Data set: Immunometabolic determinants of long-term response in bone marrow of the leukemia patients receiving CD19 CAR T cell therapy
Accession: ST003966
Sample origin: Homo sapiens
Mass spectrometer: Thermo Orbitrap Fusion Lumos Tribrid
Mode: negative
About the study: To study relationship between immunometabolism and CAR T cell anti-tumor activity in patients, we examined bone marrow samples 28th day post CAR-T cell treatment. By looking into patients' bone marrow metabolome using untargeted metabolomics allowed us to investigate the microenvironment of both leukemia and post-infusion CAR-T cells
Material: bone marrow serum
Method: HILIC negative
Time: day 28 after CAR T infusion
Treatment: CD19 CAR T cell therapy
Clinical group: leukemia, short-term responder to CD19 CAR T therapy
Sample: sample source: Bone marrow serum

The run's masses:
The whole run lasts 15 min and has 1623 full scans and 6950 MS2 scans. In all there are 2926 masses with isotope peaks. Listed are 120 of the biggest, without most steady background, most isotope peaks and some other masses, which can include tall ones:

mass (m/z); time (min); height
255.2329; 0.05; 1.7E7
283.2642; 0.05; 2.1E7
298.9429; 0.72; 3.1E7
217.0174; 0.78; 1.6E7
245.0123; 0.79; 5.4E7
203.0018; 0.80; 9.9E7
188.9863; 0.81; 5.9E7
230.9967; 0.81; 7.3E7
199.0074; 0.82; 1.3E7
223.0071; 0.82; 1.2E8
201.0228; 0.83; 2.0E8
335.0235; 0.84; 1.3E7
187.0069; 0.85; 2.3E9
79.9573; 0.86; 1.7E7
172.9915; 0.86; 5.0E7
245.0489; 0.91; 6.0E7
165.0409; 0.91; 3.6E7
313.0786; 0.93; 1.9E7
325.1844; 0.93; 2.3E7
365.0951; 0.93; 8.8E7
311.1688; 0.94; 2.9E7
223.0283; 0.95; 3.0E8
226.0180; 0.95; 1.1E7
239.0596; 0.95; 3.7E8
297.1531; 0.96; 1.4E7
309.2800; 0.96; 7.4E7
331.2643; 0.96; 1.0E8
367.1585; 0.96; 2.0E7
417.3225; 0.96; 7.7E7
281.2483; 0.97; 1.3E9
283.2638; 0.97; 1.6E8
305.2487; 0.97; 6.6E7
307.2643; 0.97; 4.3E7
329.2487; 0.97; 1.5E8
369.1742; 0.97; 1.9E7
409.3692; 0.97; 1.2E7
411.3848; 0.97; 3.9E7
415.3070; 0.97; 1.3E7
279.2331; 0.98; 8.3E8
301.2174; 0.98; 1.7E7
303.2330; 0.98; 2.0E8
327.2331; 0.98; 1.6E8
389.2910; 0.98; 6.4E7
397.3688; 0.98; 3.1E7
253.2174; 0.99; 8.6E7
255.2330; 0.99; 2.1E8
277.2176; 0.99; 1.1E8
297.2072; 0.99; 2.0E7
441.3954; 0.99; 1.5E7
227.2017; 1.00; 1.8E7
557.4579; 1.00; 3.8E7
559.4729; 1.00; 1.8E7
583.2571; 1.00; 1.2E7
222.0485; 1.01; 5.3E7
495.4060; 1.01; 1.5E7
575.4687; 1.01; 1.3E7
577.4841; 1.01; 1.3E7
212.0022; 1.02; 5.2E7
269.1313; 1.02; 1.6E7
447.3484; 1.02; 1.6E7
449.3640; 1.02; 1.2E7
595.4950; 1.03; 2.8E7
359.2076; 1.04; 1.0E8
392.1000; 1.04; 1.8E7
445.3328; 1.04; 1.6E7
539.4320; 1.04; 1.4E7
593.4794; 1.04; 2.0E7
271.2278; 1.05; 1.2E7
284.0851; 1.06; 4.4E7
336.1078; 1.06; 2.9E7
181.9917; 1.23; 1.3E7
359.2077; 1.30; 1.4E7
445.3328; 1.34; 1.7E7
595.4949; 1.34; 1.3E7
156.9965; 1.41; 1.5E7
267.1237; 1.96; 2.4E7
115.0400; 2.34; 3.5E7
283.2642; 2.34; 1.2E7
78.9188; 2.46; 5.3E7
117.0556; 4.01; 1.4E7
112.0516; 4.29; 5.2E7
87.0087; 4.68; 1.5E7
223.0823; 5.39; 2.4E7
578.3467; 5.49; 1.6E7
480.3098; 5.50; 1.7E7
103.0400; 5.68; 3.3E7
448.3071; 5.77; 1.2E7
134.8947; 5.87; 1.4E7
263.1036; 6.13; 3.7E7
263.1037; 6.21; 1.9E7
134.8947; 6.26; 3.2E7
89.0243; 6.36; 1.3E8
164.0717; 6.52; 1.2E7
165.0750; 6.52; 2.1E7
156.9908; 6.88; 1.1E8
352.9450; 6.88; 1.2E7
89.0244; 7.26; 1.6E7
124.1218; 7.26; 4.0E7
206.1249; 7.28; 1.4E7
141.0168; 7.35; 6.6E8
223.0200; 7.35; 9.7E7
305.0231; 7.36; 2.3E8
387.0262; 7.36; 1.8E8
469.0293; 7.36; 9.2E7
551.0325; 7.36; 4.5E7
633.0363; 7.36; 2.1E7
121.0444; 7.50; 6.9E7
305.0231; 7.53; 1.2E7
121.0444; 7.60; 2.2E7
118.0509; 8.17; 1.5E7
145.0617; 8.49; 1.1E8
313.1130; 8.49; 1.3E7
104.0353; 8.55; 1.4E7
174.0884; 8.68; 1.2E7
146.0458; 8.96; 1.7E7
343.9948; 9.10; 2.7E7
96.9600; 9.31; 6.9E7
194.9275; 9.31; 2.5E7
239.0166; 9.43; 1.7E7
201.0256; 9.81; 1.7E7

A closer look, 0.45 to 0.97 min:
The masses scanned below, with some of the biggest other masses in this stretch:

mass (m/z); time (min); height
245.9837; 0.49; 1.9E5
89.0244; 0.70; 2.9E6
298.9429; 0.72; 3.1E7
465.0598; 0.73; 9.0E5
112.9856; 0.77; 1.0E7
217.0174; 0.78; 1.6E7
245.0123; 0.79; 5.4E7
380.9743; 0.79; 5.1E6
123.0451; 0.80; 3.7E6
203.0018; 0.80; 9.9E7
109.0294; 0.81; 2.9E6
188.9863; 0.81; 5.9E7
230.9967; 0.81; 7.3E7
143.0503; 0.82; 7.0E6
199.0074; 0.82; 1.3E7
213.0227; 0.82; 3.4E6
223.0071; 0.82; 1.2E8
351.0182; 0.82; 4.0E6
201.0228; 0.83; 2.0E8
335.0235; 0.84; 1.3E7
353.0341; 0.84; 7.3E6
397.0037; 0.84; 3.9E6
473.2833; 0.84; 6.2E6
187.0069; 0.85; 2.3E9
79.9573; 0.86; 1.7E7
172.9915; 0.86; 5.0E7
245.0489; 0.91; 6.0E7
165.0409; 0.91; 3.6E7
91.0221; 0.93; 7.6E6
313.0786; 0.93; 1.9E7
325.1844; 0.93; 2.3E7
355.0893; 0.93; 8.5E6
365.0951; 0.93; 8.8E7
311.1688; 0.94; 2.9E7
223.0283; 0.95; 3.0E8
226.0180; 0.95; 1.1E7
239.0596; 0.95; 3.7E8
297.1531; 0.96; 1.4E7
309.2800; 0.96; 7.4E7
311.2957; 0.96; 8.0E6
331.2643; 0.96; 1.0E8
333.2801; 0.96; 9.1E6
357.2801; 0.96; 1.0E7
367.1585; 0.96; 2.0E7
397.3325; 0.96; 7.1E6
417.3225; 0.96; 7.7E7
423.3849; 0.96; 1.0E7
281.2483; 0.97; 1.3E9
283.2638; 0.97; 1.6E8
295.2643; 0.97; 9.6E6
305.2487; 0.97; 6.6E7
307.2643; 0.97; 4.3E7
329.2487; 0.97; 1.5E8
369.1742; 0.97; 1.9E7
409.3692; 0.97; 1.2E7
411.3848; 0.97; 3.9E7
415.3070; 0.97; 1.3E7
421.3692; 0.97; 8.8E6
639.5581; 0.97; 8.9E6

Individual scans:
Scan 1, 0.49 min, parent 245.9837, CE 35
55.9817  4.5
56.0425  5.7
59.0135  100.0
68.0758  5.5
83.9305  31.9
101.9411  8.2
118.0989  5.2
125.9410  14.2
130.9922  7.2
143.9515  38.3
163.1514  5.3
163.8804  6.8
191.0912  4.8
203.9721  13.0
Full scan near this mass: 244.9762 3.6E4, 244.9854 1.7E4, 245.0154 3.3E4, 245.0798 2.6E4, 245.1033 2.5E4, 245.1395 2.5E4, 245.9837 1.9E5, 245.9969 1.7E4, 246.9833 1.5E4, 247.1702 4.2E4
Reads as inorganic or metal-containing ion. Confidence 0.80.

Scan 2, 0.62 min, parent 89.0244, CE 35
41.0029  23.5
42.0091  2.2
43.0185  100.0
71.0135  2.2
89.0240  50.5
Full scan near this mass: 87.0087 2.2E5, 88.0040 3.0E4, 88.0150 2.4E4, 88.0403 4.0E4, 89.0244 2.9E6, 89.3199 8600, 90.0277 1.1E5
Composition C3H5O3-; not identified further. Possibly formed in the source. Confidence 1.00.
Peak assignments:
- 41.0029 C2HO- (CH4O2 lost)
- 43.0185 C2H3O- (CH2O2 lost)
- 89.0240 C3H5O3- precursor

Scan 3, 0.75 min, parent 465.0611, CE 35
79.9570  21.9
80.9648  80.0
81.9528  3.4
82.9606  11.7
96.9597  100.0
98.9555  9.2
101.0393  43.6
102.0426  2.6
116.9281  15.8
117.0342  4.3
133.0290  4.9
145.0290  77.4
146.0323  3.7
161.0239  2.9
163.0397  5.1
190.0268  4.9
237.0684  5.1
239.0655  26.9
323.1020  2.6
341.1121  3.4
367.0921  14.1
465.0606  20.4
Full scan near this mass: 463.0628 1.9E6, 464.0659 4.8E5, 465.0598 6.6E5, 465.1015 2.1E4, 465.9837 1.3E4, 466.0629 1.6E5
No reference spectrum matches. Candidate ion formulas, none certain: C19H17N2O10S-, score 0.38. Fragments with one fitting formula: 101.0393 C8H5-.

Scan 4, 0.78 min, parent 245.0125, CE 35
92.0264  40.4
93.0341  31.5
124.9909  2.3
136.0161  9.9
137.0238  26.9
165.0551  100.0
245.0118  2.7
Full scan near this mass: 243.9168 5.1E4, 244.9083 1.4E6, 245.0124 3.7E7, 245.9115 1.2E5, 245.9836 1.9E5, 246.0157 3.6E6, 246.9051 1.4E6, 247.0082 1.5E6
Tentatively ethyl 4-hydroxybenzoate sulfate, CCOC(=O)c1ccc(OS(=O)(=O)O)cc1 or a related isomer (C9H10O6S, [M-H]-). Confidence 0.53. Likely class: Benzene and substituted derivatives.
Peak assignments:
- 92.0264 C6H4O-•
- 93.0341 C6H5O- (C3H4O5S lost)
- 137.0238 C7H5O3- (C2H4O3S lost)
- 165.0551 C9H9O3- (SO3 lost)
- 245.0118 C9H9O6S- precursor
Ranked candidates for C9H10O6S [M-H]-:
- ethyl 4-hydroxybenzoate sulfate, CCOC(=O)c1ccc(OS(=O)(=O)O)cc1: 0.43
- not listed: 0.57

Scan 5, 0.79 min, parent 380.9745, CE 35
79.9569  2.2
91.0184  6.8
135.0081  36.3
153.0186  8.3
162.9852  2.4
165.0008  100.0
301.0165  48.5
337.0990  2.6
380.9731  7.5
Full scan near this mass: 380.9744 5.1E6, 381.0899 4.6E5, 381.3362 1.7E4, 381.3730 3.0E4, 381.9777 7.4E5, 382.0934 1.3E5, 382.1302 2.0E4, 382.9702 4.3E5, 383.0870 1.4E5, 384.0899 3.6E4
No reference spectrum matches. Candidate ion formulas, none certain: C15H9O8S2-, score 0.53. If right, neutral C15H10O8S2, [M-H]-. Assuming C15H9O8S2-: peaks explained: 301.0165 C15H9O5S-, 165.0008 C8H5O2S-, 153.0186 C7H5O4-. Precursor loses SO3 to 301.0165.

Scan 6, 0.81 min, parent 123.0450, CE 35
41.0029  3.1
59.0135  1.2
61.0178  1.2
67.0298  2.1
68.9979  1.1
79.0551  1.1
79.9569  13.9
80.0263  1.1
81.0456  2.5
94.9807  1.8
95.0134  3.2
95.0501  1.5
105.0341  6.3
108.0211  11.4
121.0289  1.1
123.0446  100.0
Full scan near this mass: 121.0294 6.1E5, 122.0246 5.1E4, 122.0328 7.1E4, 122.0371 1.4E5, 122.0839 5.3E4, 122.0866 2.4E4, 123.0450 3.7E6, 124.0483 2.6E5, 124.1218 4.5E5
Likely formula C7H8O2 ([M-H]-, ion C7H7O2-). Confidence 1.00. Likely class: Phenols.
Peak assignments:
- 41.0029 C2HO- (C5H6O lost)
- 59.0135 C2H3O2- (C5H4 lost)
- 68.9979 C3HO2- (C4H6 lost)
- 79.0551 C6H7- (CO2 lost)
- 95.0134 C5H3O2- (C2H4 lost)
- 95.0501 C6H7O- (CO lost)
- 105.0341 C7H5O- (H2O lost)
- 108.0211 C6H4O2-•
- 123.0446 C7H7O2- precursor
Ranked candidates for C7H8O2 [M-H]-:
- 4-Methylcatechol, Cc1ccc(O)c(O)c1: 0.07
- 3-methylcatechol, Cc1cccc(O)c1O: 0.06
- Methylhydroquinone, Cc1cc(O)ccc1O: 0.05
- not listed: 0.82

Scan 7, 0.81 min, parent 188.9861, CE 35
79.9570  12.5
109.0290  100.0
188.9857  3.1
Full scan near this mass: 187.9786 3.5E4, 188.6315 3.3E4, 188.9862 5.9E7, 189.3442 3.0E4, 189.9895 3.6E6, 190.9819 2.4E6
Likely formula C6H6O5S ([M-H]-, ion C6H5O5S-). Confidence 1.00.
Peak assignments:
- 109.0290 C6H5O2- (SO3 lost)
- 188.9857 C6H5O5S- precursor
Ranked candidates for C6H6O5S [M-H]-:
- Pyrocatechol sulfate, O=S(=O)(O)Oc1ccccc1O: 0.17
- Quinol sulfate, O=S(=O)(O)Oc1ccc(O)cc1: 0.05
- not listed: 0.78

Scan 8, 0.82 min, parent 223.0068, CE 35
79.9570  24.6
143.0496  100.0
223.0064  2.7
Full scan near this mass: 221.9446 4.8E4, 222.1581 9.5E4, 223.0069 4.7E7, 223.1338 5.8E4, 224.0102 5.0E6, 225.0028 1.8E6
Likely formula C10H8O4S ([M-H]-, ion C10H7O4S-). Confidence 0.99. Likely class: Naphthalenes.
Peak assignments:
- 143.0496 C10H7O- (SO3 lost)
- 223.0064 C10H7O4S- precursor
Ranked candidates for C10H8O4S [M-H]-:
- 1-Hydroxynaphthalene-4-sulfonic acid, O=S(=O)(O)c1ccc(O)c2ccccc12: 0.27
- 2-naphthyl sulfate, O=S(=O)(O)Oc1ccc2ccccc2c1: 0.07
- naphthalen-1-yl hydrogen sulfate, O=S(=O)(O)Oc1cccc2ccccc12: 0.06
- 2-hydroxynaphthalene-1-sulfonic acid, O=S(=O)(O)c1c(O)ccc2ccccc12: 0.04
- not listed: 0.56

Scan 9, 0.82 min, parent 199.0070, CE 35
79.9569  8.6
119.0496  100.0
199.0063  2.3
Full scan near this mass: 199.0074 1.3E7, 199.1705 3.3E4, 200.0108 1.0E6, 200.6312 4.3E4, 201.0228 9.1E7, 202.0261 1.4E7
Likely formula C8H8O4S ([M-H]-, ion C8H7O4S-). Confidence 1.00. Likely class: Organic sulfuric acids and derivatives.
Peak assignments:
- 119.0496 C8H7O- (SO3 lost)
- 199.0063 C8H7O4S- precursor
Ranked candidates for C8H8O4S [M-H]-:
- 4-vinylphenol sulfate, C=Cc1ccc(OS(=O)(=O)O)cc1: 0.18
- (3-ethenylphenyl)oxidanesulfonic acid, C=Cc1cccc(OS(=O)(=O)O)c1: 0.05
- not listed: 0.77

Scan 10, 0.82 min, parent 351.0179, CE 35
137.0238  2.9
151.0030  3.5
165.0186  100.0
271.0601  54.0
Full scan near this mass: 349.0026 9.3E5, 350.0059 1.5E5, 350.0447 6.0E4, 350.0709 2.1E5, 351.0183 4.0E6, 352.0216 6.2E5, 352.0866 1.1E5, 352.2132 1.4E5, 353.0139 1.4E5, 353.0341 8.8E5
Likely formula C15H12O8S ([M-H]-, ion C15H11O8S-). Confidence 0.99. Likely class: Isoflavonoids.
Peak assignments:
- 165.0186 C8H5O4- (C7H6O4S lost)
- 271.0601 C15H11O5- (SO3 lost)
Ranked candidates for C15H12O8S [M-H]-:
- O=C1c2c(O)cc(O)cc2OCC1c1ccc(OS(=O)(=O)O)cc1 (in silico): 0.09
- O=C1c2c(O)cc(OS(=O)(=O)O)cc2OCC1c1ccc(O)cc1 (in silico): 0.05
- not listed: 0.86

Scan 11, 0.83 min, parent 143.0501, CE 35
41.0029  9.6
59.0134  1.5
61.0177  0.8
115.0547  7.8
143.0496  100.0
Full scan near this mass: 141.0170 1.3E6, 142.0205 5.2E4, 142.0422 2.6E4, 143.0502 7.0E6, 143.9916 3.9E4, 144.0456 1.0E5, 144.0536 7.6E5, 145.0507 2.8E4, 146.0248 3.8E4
Appears at about the same time as scan 8, whose fragments include this mass, so it may be a piece formed before the scan. From this scan alone: Likely formula C10H8O ([M-H]-, ion C10H7O-). Confidence 0.84.
Peak assignments:
- 41.0029 C2HO- (C8H6 lost)
- 115.0547 C9H7- (CO lost)
- 143.0496 C10H7O- precursor
Ranked candidates for C10H8O [M-H]-:
- 1-Naphthol, Oc1cccc2ccccc12: 0.34
- 2-Naphthalenol, Oc1ccc2ccccc2c1: 0.04
- not listed: 0.62

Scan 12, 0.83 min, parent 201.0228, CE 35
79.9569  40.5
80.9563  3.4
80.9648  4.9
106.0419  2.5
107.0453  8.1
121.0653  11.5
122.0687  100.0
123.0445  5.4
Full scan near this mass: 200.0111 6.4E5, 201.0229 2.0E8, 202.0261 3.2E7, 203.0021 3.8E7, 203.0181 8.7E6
Ion formula probably C8H9O4S-. This scan alone may not settle the call. Much of the strong signal is not assigned to this ion.

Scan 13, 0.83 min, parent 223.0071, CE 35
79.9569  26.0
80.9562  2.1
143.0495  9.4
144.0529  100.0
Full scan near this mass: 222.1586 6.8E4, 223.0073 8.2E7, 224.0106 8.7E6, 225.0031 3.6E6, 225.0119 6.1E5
Likely formula C10H8O4S ([M-H]-, ion C10H7O4S-). Much of the strong signal is not assigned to this ion.

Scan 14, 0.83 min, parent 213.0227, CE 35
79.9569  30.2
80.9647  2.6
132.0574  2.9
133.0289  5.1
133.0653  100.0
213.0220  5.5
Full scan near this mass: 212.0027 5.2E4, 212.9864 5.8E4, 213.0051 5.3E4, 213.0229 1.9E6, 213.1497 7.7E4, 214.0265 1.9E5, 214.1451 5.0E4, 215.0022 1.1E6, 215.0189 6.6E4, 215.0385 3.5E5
Likely formula C9H10O4S ([M-H]-, ion C9H9O4S-). Confidence 1.00. Likely class: Organic sulfuric acids and derivatives.
Peak assignments:
- 133.0289 C8H5O2- (CH4O2S lost)
- 133.0653 C9H9O- (SO3 lost)
- 213.0220 C9H9O4S- precursor
Ranked candidates for C9H10O4S [M-H]-:
- (4-prop-1-enylphenyl) hydrogen sulfate, CC=Cc1ccc(OS(=O)(=O)O)cc1 (in silico): 0.13
- not listed: 0.87

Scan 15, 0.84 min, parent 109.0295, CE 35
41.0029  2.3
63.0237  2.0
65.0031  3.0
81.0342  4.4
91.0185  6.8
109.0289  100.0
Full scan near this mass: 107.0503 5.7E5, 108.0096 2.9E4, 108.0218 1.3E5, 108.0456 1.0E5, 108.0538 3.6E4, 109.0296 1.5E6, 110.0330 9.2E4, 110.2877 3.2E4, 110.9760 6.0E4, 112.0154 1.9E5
Comes out with scan 7, which has this ion among its fragments, so it may be a piece formed before the scan. Without that clue: Composition C6H5O2-; not identified further. Confidence 1.00. Likely class: Phenols.
Peak assignments:
- 41.0029 C2HO- (C4H4O lost)
- 63.0237 C5H3- (CH2O2 lost)
- 65.0031 C4HO- (C2H4O lost)
- 81.0342 C5H5O- (CO lost)
- 109.0289 C6H5O2- precursor

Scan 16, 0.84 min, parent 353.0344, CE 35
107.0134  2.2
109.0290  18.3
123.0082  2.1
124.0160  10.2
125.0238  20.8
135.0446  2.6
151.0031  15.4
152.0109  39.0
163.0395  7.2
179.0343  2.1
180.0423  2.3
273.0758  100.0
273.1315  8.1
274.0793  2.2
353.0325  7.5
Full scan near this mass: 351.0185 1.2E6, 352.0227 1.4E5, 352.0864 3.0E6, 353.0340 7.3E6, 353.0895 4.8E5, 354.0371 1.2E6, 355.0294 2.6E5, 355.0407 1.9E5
Ion formula probably C15H13O8S-. Another ion of the same compound would help confirm this. Confidence 0.79.
Peak assignments:
- 109.0290 C6H5O2-
- 124.0160 C6H4O3-•
- 125.0238 C6H5O3-
- 152.0109 C7H4O4-•
- 163.0395 C9H7O3- (C6H6O5S lost)
- 273.0758 C15H13O5- (SO3 lost)
- 353.0325 C15H13O8S- precursor

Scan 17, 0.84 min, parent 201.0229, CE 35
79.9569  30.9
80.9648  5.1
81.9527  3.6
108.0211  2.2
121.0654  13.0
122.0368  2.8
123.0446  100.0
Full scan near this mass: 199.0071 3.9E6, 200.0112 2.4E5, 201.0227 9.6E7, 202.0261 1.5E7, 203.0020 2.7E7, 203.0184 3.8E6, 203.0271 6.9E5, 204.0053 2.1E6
Likely formula C8H10O4S ([M-H]-, ion C8H9O4S-). This scan alone may not settle the call. Confidence 0.82.
Peak assignments:
- 80.9648 HO3S- (C8H8O lost)
- 121.0654 C8H9O- (SO3 lost)
- 123.0446 C7H7O2- (CH2O2S lost)
Ranked candidates for C8H10O4S [M-H]-:
- 4-ethylphenyl hydrogen sulfate, CCc1ccc(OS(=O)(=O)O)cc1: 0.16
- 3-ethylphenyl sulfate, CCc1cccc(OS(=O)(=O)O)c1: 0.04
- 2,5-dimethylphenyl hydrogen sulfate, Cc1ccc(C)c(OS(=O)(=O)O)c1: 0.03
- not listed: 0.77

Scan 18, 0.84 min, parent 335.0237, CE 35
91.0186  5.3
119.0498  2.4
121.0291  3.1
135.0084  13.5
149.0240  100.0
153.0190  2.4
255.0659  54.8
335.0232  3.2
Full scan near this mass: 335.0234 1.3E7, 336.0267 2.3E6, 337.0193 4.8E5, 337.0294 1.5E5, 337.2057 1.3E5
Likely formula C15H12O7S ([M-H]-, ion C15H11O7S-). Confidence 0.99.
Peak assignments:
- 149.0240 C8H5O3- (C7H6O4S lost)
- 255.0659 C15H11O4- (SO3 lost)
- 335.0232 C15H11O7S- precursor
Ranked candidates for C15H12O7S [M-H]-:
- O=C1c2ccc(O)cc2OCC1c1ccc(OS(=O)(=O)O)cc1 (in silico): 0.12
- O=C1c2ccc(OS(=O)(=O)O)cc2OCC1c1ccc(O)cc1 (in silico): 0.04
- not listed: 0.84

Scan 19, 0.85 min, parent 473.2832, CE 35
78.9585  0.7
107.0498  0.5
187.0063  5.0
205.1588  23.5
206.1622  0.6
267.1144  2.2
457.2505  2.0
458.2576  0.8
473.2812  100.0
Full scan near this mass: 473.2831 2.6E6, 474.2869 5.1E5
Likely formula C28H43O4P ([M-H]-, ion C28H42O4P-). Confidence 0.95.
Peak assignments:
- 205.1588 C14H21O-
- 267.1144 C14H20O3P-
- 457.2505 C27H38O4P- (CH4 lost)
- 473.2812 C28H42O4P- precursor
Ranked candidates for C28H43O4P [M-H]-:
- bis(2,4-ditert-butylphenyl) hydrogen phosphate, CC(C)(C)c1ccc(OP(=O)(O)Oc2ccc(C(C)(C)C)cc2C(C)(C)C)c(C(C)(C)C)c1: 0.44
- bis(3,5-ditert-butyl-4-hydroxyphenyl)phosphinic acid, CC(C)(C)c1cc(P(=O)(O)c2cc(C(C)(C)C)c(O)c(C(C)(C)C)c2)cc(C(C)(C)C)c1O: 0.11
- bis(3,5-ditert-butylphenyl) hydrogen phosphate, CC(C)(C)c1cc(OP(=O)(O)Oc2cc(C(C)(C)C)cc(C(C)(C)C)c2)cc(C(C)(C)C)c1: 0.04
- not listed: 0.41

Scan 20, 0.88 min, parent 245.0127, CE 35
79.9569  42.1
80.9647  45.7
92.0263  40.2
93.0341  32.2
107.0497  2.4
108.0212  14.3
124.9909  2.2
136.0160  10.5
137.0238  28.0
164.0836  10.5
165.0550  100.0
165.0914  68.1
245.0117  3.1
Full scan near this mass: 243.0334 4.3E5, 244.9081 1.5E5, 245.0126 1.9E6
Ion formula probably C9H9O6S-. Confidence 0.89.
Peak assignments:
- 80.9647 HO3S- (C9H8O3 lost)
- 92.0263 C6H4O-•
- 93.0341 C6H5O- (C3H4O5S lost)
- 108.0212 C6H4O2-•
- 136.0160 C7H4O3-•
- 137.0238 C7H5O3- (C2H4O3S lost)
- 165.0550 C9H9O3- (SO3 lost)
- 245.0117 C9H9O6S- precursor

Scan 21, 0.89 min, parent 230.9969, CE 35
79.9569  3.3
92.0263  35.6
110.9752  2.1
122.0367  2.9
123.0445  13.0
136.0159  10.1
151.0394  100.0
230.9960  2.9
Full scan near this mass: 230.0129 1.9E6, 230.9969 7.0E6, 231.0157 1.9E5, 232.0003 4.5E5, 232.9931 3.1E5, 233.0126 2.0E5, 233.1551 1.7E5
Tentatively methyl-4-hydroxybenzoate O-sulfate, COC(=O)c1ccc(OS(=O)(=O)O)cc1 or a related isomer (C8H8O6S, [M-H]-). Confidence 0.51.
Peak assignments:
- 92.0263 C6H4O-•
- 123.0445 C7H7O2- (CO4S lost)
- 136.0159 C7H4O3-•
- 151.0394 C8H7O3- (SO3 lost)
- 230.9960 C8H7O6S- precursor
Ranked candidates for C8H8O6S [M-H]-:
- methyl-4-hydroxybenzoate O-sulfate, COC(=O)c1ccc(OS(=O)(=O)O)cc1: 0.45
- Vanillin-4-sulfate, COc1cc(C=O)ccc1OS(=O)(=O)O: 0.04
- COC(=O)c1cccc(OS(=O)(=O)O)c1 (in silico): 0.03
- not listed: 0.48

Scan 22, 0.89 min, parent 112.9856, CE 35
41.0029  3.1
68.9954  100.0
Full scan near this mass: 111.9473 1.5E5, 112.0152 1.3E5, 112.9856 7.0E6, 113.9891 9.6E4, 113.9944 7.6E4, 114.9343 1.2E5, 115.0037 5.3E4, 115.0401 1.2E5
Tentatively Trifluoroacetic acid, O=C(O)C(F)(F)F or a related isomer (C2HF3O2, [M-H]-). Confidence 0.52. Likely class: Carboxylic acids and derivatives.
Peak assignments:
- 68.9954 CF3- (CO2 lost)
Ranked candidates for C2HF3O2 [M-H]-:
- Trifluoroacetic acid, O=C(O)C(F)(F)F: 0.49
- not listed: 0.51

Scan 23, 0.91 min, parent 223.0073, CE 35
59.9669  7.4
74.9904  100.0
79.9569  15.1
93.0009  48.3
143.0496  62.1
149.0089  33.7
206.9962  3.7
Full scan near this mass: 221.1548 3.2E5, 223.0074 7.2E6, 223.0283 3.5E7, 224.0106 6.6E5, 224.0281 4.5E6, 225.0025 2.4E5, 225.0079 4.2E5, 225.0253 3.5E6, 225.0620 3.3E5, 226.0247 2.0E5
Likely formula C10H8O4S ([M-H]-, ion C10H7O4S-). Confidence 0.98. Likely class: Naphthalenes.
Peak assignments:
- 74.9904 C2H3OS- (C8H4O3 lost)
- 143.0496 C10H7O- (SO3 lost)
Ranked candidates for C10H8O4S [M-H]-:
- 2-naphthyl sulfate, O=S(=O)(O)Oc1ccc2ccccc2c1: 0.09
- naphthalen-1-yl hydrogen sulfate, O=S(=O)(O)Oc1cccc2ccccc12: 0.07
- not listed: 0.84

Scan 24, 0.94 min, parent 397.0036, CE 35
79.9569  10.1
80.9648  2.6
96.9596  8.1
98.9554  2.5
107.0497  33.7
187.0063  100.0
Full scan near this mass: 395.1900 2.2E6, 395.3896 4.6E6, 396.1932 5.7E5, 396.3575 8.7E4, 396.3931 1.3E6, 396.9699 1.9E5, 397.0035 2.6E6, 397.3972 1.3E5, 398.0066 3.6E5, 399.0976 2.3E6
Composition C14H14NaO8S2-; not identified further. Another ion of the same compound would help confirm this. Confidence 0.96.
Peak assignments:
- 96.9596 HO4S-
- 107.0497 C7H7O-
- 187.0063 C7H7O4S-

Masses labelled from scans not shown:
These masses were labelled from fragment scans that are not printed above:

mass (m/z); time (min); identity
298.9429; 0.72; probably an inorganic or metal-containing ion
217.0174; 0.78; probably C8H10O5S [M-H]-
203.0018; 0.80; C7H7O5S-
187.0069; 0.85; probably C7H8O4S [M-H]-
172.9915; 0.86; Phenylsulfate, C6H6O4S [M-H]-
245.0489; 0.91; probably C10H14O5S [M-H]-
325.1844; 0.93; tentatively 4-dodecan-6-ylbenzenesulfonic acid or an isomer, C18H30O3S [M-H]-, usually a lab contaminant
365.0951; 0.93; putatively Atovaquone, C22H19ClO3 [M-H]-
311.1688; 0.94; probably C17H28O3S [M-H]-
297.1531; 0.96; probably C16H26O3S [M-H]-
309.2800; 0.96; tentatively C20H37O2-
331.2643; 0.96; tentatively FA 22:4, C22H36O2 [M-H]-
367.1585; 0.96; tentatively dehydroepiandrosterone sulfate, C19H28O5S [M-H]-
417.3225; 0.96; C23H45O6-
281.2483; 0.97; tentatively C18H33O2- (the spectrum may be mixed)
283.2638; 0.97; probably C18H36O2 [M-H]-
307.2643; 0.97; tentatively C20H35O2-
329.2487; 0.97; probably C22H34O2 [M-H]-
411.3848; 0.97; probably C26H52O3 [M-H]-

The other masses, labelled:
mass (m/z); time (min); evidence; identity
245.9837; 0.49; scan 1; probably an inorganic or metal-containing ion
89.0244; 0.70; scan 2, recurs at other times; C3H5O3- (perhaps background, or a peak's tail)
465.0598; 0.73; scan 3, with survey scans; probably an isotope peak of 463.0629
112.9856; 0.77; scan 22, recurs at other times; tentatively Trifluoroacetic acid or an isomer, C2HF3O2 [M-H]-, usually a lab contaminant (perhaps background, or a peak's tail)
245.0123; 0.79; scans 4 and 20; tentatively ethyl 4-hydroxybenzoate sulfate or an isomer, C9H10O6S [M-H]-
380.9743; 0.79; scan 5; unknown
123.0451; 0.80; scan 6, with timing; C7H7O2-, probably an in-source fragment of the molecule that gives 230.9967 (tentatively methyl-4-hydroxybenzoate O-sulfate or an isomer)
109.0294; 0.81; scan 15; C6H5O2-
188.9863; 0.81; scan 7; probably C6H6O5S [M-H]-
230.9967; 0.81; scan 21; tentatively methyl-4-hydroxybenzoate O-sulfate or an isomer, C8H8O6S [M-H]-
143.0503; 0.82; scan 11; probably C10H8O [M-H]-
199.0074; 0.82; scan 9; probably C8H8O4S [M-H]-
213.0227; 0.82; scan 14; probably C9H10O4S [M-H]-
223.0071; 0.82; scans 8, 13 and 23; probably C10H8O4S [M-H]-
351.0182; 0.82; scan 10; probably C15H12O8S [M-H]-
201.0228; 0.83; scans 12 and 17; probably C8H10O4S [M-H]-
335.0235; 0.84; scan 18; probably C15H12O7S [M-H]-
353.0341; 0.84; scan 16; tentatively C15H13O8S-
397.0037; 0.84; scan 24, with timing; probably [2M+Na-2H]- of the molecule that gives 187.0069 (C7H8O4S)
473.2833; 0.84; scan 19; probably C28H43O4P [M-H]-
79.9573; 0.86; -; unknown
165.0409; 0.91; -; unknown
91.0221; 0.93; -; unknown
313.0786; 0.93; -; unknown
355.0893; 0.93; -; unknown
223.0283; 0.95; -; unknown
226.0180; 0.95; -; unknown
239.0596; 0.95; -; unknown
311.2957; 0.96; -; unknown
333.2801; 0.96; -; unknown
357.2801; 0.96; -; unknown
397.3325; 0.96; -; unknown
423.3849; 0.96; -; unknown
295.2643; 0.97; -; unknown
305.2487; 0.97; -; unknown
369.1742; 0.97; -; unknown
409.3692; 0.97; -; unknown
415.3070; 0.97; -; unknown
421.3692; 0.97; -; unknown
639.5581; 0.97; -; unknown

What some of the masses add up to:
- At 0.81 min, 2 masses probably come from one molecule, tentatively methyl-4-hydroxybenzoate O-sulfate or an isomer (C8H8O6S): 230.9967 [M-H]- and 123.0451 fragment.
- At 0.85 min, 2 masses probably come from one molecule, C7H8O4S: 187.0069 [M-H]- and 397.0037 [2M+Na-2H]-.